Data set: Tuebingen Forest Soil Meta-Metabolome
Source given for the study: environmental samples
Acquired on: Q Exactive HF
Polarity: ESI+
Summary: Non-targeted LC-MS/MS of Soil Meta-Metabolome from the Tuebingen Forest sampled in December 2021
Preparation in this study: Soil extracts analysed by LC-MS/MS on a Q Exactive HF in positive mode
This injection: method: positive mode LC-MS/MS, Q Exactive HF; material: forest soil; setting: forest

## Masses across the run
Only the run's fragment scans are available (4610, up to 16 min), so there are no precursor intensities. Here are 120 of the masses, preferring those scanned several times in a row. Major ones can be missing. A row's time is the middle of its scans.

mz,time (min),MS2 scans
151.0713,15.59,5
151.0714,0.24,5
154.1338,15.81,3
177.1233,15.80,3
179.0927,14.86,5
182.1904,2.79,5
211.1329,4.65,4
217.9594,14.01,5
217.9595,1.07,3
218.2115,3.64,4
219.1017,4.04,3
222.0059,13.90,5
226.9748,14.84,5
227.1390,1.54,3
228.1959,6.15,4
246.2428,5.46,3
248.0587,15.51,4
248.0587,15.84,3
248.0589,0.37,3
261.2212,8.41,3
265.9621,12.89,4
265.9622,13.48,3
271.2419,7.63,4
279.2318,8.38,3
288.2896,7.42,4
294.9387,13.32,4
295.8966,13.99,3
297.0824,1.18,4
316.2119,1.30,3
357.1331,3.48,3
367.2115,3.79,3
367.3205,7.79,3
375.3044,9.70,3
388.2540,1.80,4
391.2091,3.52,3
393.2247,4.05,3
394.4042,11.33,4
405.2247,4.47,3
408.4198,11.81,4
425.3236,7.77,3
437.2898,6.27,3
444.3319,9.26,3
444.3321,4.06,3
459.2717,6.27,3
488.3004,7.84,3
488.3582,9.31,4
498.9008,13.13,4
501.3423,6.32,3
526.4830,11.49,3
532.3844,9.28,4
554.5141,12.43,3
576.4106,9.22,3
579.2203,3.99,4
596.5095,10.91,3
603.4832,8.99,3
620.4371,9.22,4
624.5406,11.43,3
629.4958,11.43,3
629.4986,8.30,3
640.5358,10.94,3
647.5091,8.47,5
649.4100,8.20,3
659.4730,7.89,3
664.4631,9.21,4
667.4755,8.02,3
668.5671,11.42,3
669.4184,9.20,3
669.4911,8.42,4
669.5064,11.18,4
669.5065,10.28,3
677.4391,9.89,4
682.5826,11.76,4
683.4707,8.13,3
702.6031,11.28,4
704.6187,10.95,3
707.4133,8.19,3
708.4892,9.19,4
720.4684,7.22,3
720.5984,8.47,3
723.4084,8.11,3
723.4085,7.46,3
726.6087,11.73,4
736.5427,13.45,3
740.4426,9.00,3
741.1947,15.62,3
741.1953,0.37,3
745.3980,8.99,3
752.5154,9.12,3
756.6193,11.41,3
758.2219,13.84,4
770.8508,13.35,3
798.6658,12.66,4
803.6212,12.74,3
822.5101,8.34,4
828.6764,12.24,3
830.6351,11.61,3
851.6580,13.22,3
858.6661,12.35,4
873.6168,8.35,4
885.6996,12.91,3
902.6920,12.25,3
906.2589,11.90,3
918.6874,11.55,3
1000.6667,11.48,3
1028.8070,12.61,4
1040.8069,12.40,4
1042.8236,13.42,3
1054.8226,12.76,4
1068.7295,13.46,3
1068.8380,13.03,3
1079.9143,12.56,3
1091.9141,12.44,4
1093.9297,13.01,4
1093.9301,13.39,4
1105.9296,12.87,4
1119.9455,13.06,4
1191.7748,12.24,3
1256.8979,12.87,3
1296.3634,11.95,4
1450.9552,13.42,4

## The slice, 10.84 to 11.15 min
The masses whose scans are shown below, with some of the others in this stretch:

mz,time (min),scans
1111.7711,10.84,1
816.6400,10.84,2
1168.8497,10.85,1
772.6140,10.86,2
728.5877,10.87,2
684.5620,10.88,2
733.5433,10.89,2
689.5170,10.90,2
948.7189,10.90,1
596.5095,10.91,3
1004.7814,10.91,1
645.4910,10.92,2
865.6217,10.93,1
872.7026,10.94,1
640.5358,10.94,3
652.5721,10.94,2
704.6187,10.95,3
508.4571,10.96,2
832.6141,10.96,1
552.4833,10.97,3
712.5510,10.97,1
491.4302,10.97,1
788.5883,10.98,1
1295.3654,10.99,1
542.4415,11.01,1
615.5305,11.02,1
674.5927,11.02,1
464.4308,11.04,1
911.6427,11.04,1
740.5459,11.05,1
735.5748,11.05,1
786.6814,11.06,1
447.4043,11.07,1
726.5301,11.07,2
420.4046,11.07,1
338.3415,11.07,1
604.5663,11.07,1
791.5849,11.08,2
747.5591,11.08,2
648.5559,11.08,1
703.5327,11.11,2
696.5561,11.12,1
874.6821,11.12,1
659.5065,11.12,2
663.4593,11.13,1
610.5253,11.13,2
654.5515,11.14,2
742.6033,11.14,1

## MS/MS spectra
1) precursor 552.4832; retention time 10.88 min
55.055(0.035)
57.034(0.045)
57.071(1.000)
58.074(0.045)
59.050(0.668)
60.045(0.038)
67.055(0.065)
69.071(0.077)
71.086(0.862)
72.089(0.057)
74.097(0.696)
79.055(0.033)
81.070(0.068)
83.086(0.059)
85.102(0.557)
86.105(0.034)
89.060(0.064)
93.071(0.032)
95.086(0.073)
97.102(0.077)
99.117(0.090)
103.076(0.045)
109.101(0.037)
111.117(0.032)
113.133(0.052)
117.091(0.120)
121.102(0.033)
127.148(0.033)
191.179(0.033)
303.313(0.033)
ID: Tentative composition C30H66NO7+. Estimated probability 0.81. Class: Organooxygen compounds.
Assigned peaks: m/z 57.034 C3H5O+; m/z 57.071 C4H9+; m/z 59.050 C3H7O+; m/z 67.055 C5H7+; m/z 69.071 C5H9+; m/z 71.086 C5H11+; m/z 81.070 C6H9+; m/z 83.086 C6H11+; m/z 85.102 C6H13+; m/z 95.086 C7H11+; m/z 97.102 C7H13+; m/z 99.117 C7H15+; m/z 103.076 C5H11O2+; m/z 113.133 C8H17+; m/z 117.091 C6H13O2+

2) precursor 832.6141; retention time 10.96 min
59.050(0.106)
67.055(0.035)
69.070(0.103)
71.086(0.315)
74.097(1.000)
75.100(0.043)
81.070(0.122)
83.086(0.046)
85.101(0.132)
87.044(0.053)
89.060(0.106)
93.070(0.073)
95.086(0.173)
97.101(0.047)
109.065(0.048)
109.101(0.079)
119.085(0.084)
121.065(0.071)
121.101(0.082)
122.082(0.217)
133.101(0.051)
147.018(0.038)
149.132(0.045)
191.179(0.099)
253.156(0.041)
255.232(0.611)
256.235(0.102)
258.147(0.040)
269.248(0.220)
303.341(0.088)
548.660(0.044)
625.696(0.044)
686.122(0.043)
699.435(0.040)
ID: Small ions: 122.082 C4H12NO3+, 121.065 C8H9O+, 119.085 C9H11+, 109.101 C8H13+, 95.086 C7H11+, 93.070 C7H9+, 89.060 C4H9O2+, 87.044 C4H7O2+, 85.101 C6H13+, 81.070 C6H9+, 69.070 C5H9+, 59.050 C3H7O+.

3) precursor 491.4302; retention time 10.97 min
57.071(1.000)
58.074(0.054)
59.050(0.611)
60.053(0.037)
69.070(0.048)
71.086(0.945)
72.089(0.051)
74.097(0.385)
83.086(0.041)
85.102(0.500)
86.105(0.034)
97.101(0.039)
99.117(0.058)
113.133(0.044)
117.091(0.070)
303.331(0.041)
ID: Tentative composition C28H59O6+. Another ion of the same compound would help confirm this. Estimated probability 0.89.
Assigned peaks: m/z 57.071 C4H9+; m/z 59.050 C3H7O+; m/z 69.070 C5H9+; m/z 71.086 C5H11+; m/z 83.086 C6H11+; m/z 85.102 C6H13+; m/z 99.117 C7H15+; m/z 113.133 C8H17+; m/z 117.091 C6H13O2+

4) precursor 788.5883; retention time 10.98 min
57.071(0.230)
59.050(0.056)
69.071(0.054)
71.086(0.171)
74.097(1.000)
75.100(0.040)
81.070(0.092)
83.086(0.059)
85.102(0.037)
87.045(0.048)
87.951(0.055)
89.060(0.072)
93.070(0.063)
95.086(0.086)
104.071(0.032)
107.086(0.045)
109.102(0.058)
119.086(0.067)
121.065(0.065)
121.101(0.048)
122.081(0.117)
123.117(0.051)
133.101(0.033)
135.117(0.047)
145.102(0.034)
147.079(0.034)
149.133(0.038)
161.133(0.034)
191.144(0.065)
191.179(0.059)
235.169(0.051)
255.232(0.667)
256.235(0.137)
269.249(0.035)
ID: Small ions: 122.081 C4H12NO3+, 121.065 C8H9O+, 119.086 C9H11+, 109.102 C8H13+, 95.086 C7H11+, 93.070 C7H9+, 89.060 C4H9O2+, 83.086 C6H11+, 81.070 C6H9+, 71.086 C5H11+.

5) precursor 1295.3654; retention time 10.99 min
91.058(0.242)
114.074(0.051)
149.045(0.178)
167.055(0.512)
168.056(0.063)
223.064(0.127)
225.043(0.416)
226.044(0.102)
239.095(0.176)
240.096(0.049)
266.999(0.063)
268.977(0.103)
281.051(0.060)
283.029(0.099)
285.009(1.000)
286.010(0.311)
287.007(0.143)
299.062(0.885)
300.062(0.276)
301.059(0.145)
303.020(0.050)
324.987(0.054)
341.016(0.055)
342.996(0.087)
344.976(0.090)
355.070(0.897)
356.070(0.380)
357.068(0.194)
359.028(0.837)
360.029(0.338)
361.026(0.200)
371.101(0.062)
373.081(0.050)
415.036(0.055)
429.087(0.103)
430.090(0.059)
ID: Likely siloxane background ion. Estimated probability 0.95.

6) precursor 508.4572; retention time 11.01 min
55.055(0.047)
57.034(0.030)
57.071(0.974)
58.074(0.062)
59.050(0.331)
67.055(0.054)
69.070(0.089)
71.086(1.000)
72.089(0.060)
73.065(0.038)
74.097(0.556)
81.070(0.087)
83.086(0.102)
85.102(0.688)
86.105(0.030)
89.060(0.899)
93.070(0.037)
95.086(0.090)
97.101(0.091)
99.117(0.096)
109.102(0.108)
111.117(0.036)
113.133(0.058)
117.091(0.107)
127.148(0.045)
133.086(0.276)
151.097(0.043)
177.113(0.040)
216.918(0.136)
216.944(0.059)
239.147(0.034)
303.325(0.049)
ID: Composition C28H62NO6+; not identified further. Estimated probability 0.93.
Assigned peaks: m/z 55.055 C4H7+; m/z 57.071 C4H9+; m/z 59.050 C3H7O+; m/z 67.055 C5H7+; m/z 69.070 C5H9+; m/z 71.086 C5H11+; m/z 81.070 C6H9+; m/z 83.086 C6H11+; m/z 85.102 C6H13+; m/z 95.086 C7H11+; m/z 97.101 C7H13+; m/z 99.117 C7H15+; m/z 109.102 C8H13+; m/z 113.133 C8H17+; m/z 117.091 C6H13O2+; m/z 127.148 C9H19+; m/z 151.097 C6H15O4+

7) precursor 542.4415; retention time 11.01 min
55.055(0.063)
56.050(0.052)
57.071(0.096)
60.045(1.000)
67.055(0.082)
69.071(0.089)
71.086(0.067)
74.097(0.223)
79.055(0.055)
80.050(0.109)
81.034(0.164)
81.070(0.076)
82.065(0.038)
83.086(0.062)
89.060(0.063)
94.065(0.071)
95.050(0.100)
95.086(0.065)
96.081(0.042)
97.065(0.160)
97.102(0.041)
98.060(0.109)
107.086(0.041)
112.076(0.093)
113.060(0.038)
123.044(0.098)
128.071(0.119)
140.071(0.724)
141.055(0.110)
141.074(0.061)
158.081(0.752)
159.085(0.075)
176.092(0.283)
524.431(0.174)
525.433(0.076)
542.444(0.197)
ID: Precursor loses H2O to 524.431. Small ions: 158.081 C7H12NO3+, 141.055 C7H9O3+, 140.071 C7H10NO2+, 128.071 C6H10NO2+, 123.044 C7H7O2+, 112.076 C6H10NO+, 98.060 C5H8NO+, 97.065 C6H9O+, 95.086 C7H11+, 95.050 C6H7O+, 94.065 C6H8N+, 89.060 C4H9O2+, 83.086 C6H11+, 81.070 C6H9+, 81.034 C5H5O+, 80.050 C5H6N+.

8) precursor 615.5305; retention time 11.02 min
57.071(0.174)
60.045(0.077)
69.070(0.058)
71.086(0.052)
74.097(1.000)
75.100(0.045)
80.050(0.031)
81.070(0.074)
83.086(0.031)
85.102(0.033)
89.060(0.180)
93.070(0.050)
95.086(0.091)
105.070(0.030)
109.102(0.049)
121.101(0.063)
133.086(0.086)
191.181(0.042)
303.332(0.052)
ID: Small ions: 95.086 C7H11+, 93.070 C7H9+, 81.070 C6H9+.

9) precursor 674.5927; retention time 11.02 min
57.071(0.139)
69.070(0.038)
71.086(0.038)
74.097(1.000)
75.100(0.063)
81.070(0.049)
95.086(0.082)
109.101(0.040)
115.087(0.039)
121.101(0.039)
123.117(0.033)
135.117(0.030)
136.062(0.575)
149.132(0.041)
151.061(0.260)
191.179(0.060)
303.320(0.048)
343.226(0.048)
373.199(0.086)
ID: Small ions: 151.061 C6H7N4O+, 136.062 C5H6N5+, 95.086 C7H11+.

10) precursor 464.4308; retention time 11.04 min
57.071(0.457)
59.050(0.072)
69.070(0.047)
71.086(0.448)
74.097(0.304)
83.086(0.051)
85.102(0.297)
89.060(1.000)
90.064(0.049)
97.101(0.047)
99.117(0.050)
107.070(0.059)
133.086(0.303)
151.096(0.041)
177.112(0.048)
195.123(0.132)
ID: Composition C26H58NO5+; not identified further. Estimated probability 0.99.
Assigned peaks: m/z 57.071 C4H9+; m/z 59.050 C3H7O+; m/z 69.070 C5H9+; m/z 71.086 C5H11+; m/z 83.086 C6H11+; m/z 85.102 C6H13+; m/z 97.101 C7H13+; m/z 99.117 C7H15+; m/z 107.070 C4H11O3+; m/z 151.096 C6H15O4+; m/z 195.123 C8H19O5+

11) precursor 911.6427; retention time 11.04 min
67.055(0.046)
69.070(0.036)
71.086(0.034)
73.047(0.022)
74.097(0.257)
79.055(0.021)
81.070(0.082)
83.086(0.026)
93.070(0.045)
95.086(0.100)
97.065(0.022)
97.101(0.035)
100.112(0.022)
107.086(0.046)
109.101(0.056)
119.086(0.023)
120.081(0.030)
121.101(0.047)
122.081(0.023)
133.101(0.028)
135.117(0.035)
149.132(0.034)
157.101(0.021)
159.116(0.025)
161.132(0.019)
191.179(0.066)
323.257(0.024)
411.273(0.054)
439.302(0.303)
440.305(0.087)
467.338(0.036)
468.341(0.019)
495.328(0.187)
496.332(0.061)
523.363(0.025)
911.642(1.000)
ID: Small ions: 157.101 C12H13+, 149.132 C11H17+, 122.081 C4H12NO3+, 119.086 C9H11+, 109.101 C8H13+, 107.086 C8H11+, 100.112 C6H14N+, 97.101 C7H13+, 97.065 C6H9O+, 95.086 C7H11+, 93.070 C7H9+, 83.086 C6H11+, 81.070 C6H9+, 79.055 C6H7+, 74.097 C4H12N+, 71.086 C5H11+, 69.070 C5H9+, 67.055 C5H7+.

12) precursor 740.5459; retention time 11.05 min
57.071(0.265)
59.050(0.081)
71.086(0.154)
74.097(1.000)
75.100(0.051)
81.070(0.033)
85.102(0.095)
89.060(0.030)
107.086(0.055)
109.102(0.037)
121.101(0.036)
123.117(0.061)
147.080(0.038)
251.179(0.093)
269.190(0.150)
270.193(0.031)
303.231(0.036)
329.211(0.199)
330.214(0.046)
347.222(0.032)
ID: Small ions: 107.086 C8H11+, 85.102 C6H13+. Tentative formulas, best first: C45H74NO7+, score 0.35.

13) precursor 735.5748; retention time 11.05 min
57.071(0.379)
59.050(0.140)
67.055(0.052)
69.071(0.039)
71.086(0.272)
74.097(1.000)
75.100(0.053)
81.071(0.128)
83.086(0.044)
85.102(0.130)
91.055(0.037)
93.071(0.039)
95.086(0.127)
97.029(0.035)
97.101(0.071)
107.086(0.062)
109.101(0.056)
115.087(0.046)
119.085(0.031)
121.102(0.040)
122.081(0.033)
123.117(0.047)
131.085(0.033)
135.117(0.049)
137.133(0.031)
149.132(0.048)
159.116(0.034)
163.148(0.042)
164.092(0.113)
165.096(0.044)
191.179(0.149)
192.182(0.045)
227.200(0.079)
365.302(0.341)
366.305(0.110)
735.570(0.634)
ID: Small ions: 109.101 C8H13+, 107.086 C8H11+, 97.101 C7H13+, 95.086 C7H11+, 85.102 C6H13+, 67.055 C5H7+.

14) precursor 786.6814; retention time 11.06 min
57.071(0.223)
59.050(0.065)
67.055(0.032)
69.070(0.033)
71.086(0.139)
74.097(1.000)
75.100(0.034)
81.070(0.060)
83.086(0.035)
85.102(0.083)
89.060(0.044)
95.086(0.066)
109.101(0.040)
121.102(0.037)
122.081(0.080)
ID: Small ions: 122.081 C4H12NO3+, 95.086 C7H11+, 81.070 C6H9+.

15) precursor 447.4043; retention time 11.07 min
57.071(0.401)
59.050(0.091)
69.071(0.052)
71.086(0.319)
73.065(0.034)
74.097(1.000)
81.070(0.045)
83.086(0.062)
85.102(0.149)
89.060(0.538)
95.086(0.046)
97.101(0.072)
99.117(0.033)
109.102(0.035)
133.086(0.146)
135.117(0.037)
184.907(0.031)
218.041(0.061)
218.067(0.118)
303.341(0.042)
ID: Ion C26H55O5+, likely [M+H]+ of C26H54O5; structure open. Estimated probability 0.90. Class: Organooxygen compounds. This scan alone may not settle the call.
Assigned peaks: m/z 57.071 C4H9+; m/z 59.050 C3H7O+; m/z 69.071 C5H9+; m/z 71.086 C5H11+; m/z 81.070 C6H9+; m/z 83.086 C6H11+; m/z 85.102 C6H13+; m/z 95.086 C7H11+; m/z 97.101 C7H13+
Ranked candidates for C26H54O5 [M+H]+: 0.15 CCCCCCCCCCCCCCOCC(C)OCC(C)OCC(C)OCC(C)O (in silico); 0.04 2-[2-[2-(2-octadecoxyethoxy)ethoxy]ethoxy]ethanol, CCCCCCCCCCCCCCCCCCOCCOCCOCCOCCO; 0.81 other

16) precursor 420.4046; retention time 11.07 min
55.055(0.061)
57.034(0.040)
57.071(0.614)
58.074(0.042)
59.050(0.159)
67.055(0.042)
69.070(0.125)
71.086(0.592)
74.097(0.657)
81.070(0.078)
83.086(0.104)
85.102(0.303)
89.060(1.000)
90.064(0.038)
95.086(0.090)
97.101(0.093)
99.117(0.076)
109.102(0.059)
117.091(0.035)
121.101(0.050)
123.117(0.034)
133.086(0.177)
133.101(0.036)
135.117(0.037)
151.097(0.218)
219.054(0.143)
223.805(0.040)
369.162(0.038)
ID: Composition C24H54NO4+; not identified further. Estimated probability 0.98. Class: Organooxygen compounds.
Assigned peaks: m/z 55.055 C4H7+; m/z 57.034 C3H5O+; m/z 57.071 C4H9+; m/z 59.050 C3H7O+; m/z 67.055 C5H7+; m/z 69.070 C5H9+; m/z 71.086 C5H11+; m/z 81.070 C6H9+; m/z 83.086 C6H11+; m/z 85.102 C6H13+; m/z 95.086 C7H11+; m/z 97.101 C7H13+; m/z 99.117 C7H15+; m/z 109.102 C8H13+; m/z 151.097 C6H15O4+

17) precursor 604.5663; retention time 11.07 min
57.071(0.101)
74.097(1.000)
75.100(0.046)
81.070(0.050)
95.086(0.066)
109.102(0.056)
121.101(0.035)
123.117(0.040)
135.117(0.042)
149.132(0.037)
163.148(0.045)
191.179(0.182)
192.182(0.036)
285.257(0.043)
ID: Small ions: 109.102 C8H13+, 95.086 C7H11+.

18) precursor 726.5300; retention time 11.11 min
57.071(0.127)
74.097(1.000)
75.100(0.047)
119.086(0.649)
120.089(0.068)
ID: Tentative formulas, best first: C44H72NO7+, score 0.73. The first would be C44H71NO7 as [M+H]+. If C44H72NO7+: assigned product ions: 119.086 C9H11+, 74.097 C4H12N+, 57.071 C4H9+.

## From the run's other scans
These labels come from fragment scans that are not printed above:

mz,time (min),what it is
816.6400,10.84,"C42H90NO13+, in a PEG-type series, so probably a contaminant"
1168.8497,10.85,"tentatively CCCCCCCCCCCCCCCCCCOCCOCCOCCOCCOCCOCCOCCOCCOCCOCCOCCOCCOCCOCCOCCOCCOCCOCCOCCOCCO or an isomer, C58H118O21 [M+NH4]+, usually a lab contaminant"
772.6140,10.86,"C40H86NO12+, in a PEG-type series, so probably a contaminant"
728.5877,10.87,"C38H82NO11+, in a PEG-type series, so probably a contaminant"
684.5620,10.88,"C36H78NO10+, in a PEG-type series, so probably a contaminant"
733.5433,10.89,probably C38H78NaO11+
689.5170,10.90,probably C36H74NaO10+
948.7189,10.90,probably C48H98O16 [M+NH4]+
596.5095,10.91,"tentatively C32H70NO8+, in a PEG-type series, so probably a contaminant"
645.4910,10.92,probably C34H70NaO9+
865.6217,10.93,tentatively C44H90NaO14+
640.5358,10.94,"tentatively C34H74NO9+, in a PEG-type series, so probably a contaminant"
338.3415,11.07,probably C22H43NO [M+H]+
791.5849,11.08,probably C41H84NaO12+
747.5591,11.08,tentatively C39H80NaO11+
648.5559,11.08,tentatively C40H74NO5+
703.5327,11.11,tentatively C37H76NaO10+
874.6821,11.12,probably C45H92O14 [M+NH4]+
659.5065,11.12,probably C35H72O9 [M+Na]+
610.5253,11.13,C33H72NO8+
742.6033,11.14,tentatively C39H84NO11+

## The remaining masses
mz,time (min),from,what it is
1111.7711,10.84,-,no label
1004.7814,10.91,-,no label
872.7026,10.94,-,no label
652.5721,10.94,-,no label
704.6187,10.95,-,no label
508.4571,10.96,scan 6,"C28H62NO6+, in a PEG-type series, so probably a contaminant"
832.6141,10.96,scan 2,no label
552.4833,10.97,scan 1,"tentatively C30H66NO7+, in a PEG-type series, so probably a contaminant"
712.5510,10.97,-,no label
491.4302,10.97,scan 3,tentatively C28H59O6+
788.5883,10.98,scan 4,no label
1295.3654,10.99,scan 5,probably a siloxane background ion
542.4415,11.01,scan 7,no label
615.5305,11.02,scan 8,no label
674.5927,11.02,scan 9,no label
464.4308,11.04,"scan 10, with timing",probably [M+NH4]+ of the molecule that gives 447.4043 (C26H54O5)
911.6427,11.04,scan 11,no label
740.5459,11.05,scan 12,no label
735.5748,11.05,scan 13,no label
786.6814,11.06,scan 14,no label
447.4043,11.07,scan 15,probably C26H54O5 [M+H]+
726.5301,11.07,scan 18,no label
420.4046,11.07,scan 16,"C24H54NO4+, in a PEG-type series, so probably a contaminant"
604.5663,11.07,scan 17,no label
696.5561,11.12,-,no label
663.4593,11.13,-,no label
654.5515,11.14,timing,probably [M+NH4]+ of the molecule that gives 659.5065 (C35H72O9)

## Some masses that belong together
- At 11.07 min, 2 masses probably come from one molecule, C26H54O5: 447.4043 [M+H]+ and 464.4308 [M+NH4]+.
- At 11.12 min, 2 masses probably come from one molecule, C35H72O9: 659.5065 [M+Na]+ and 654.5515 [M+NH4]+.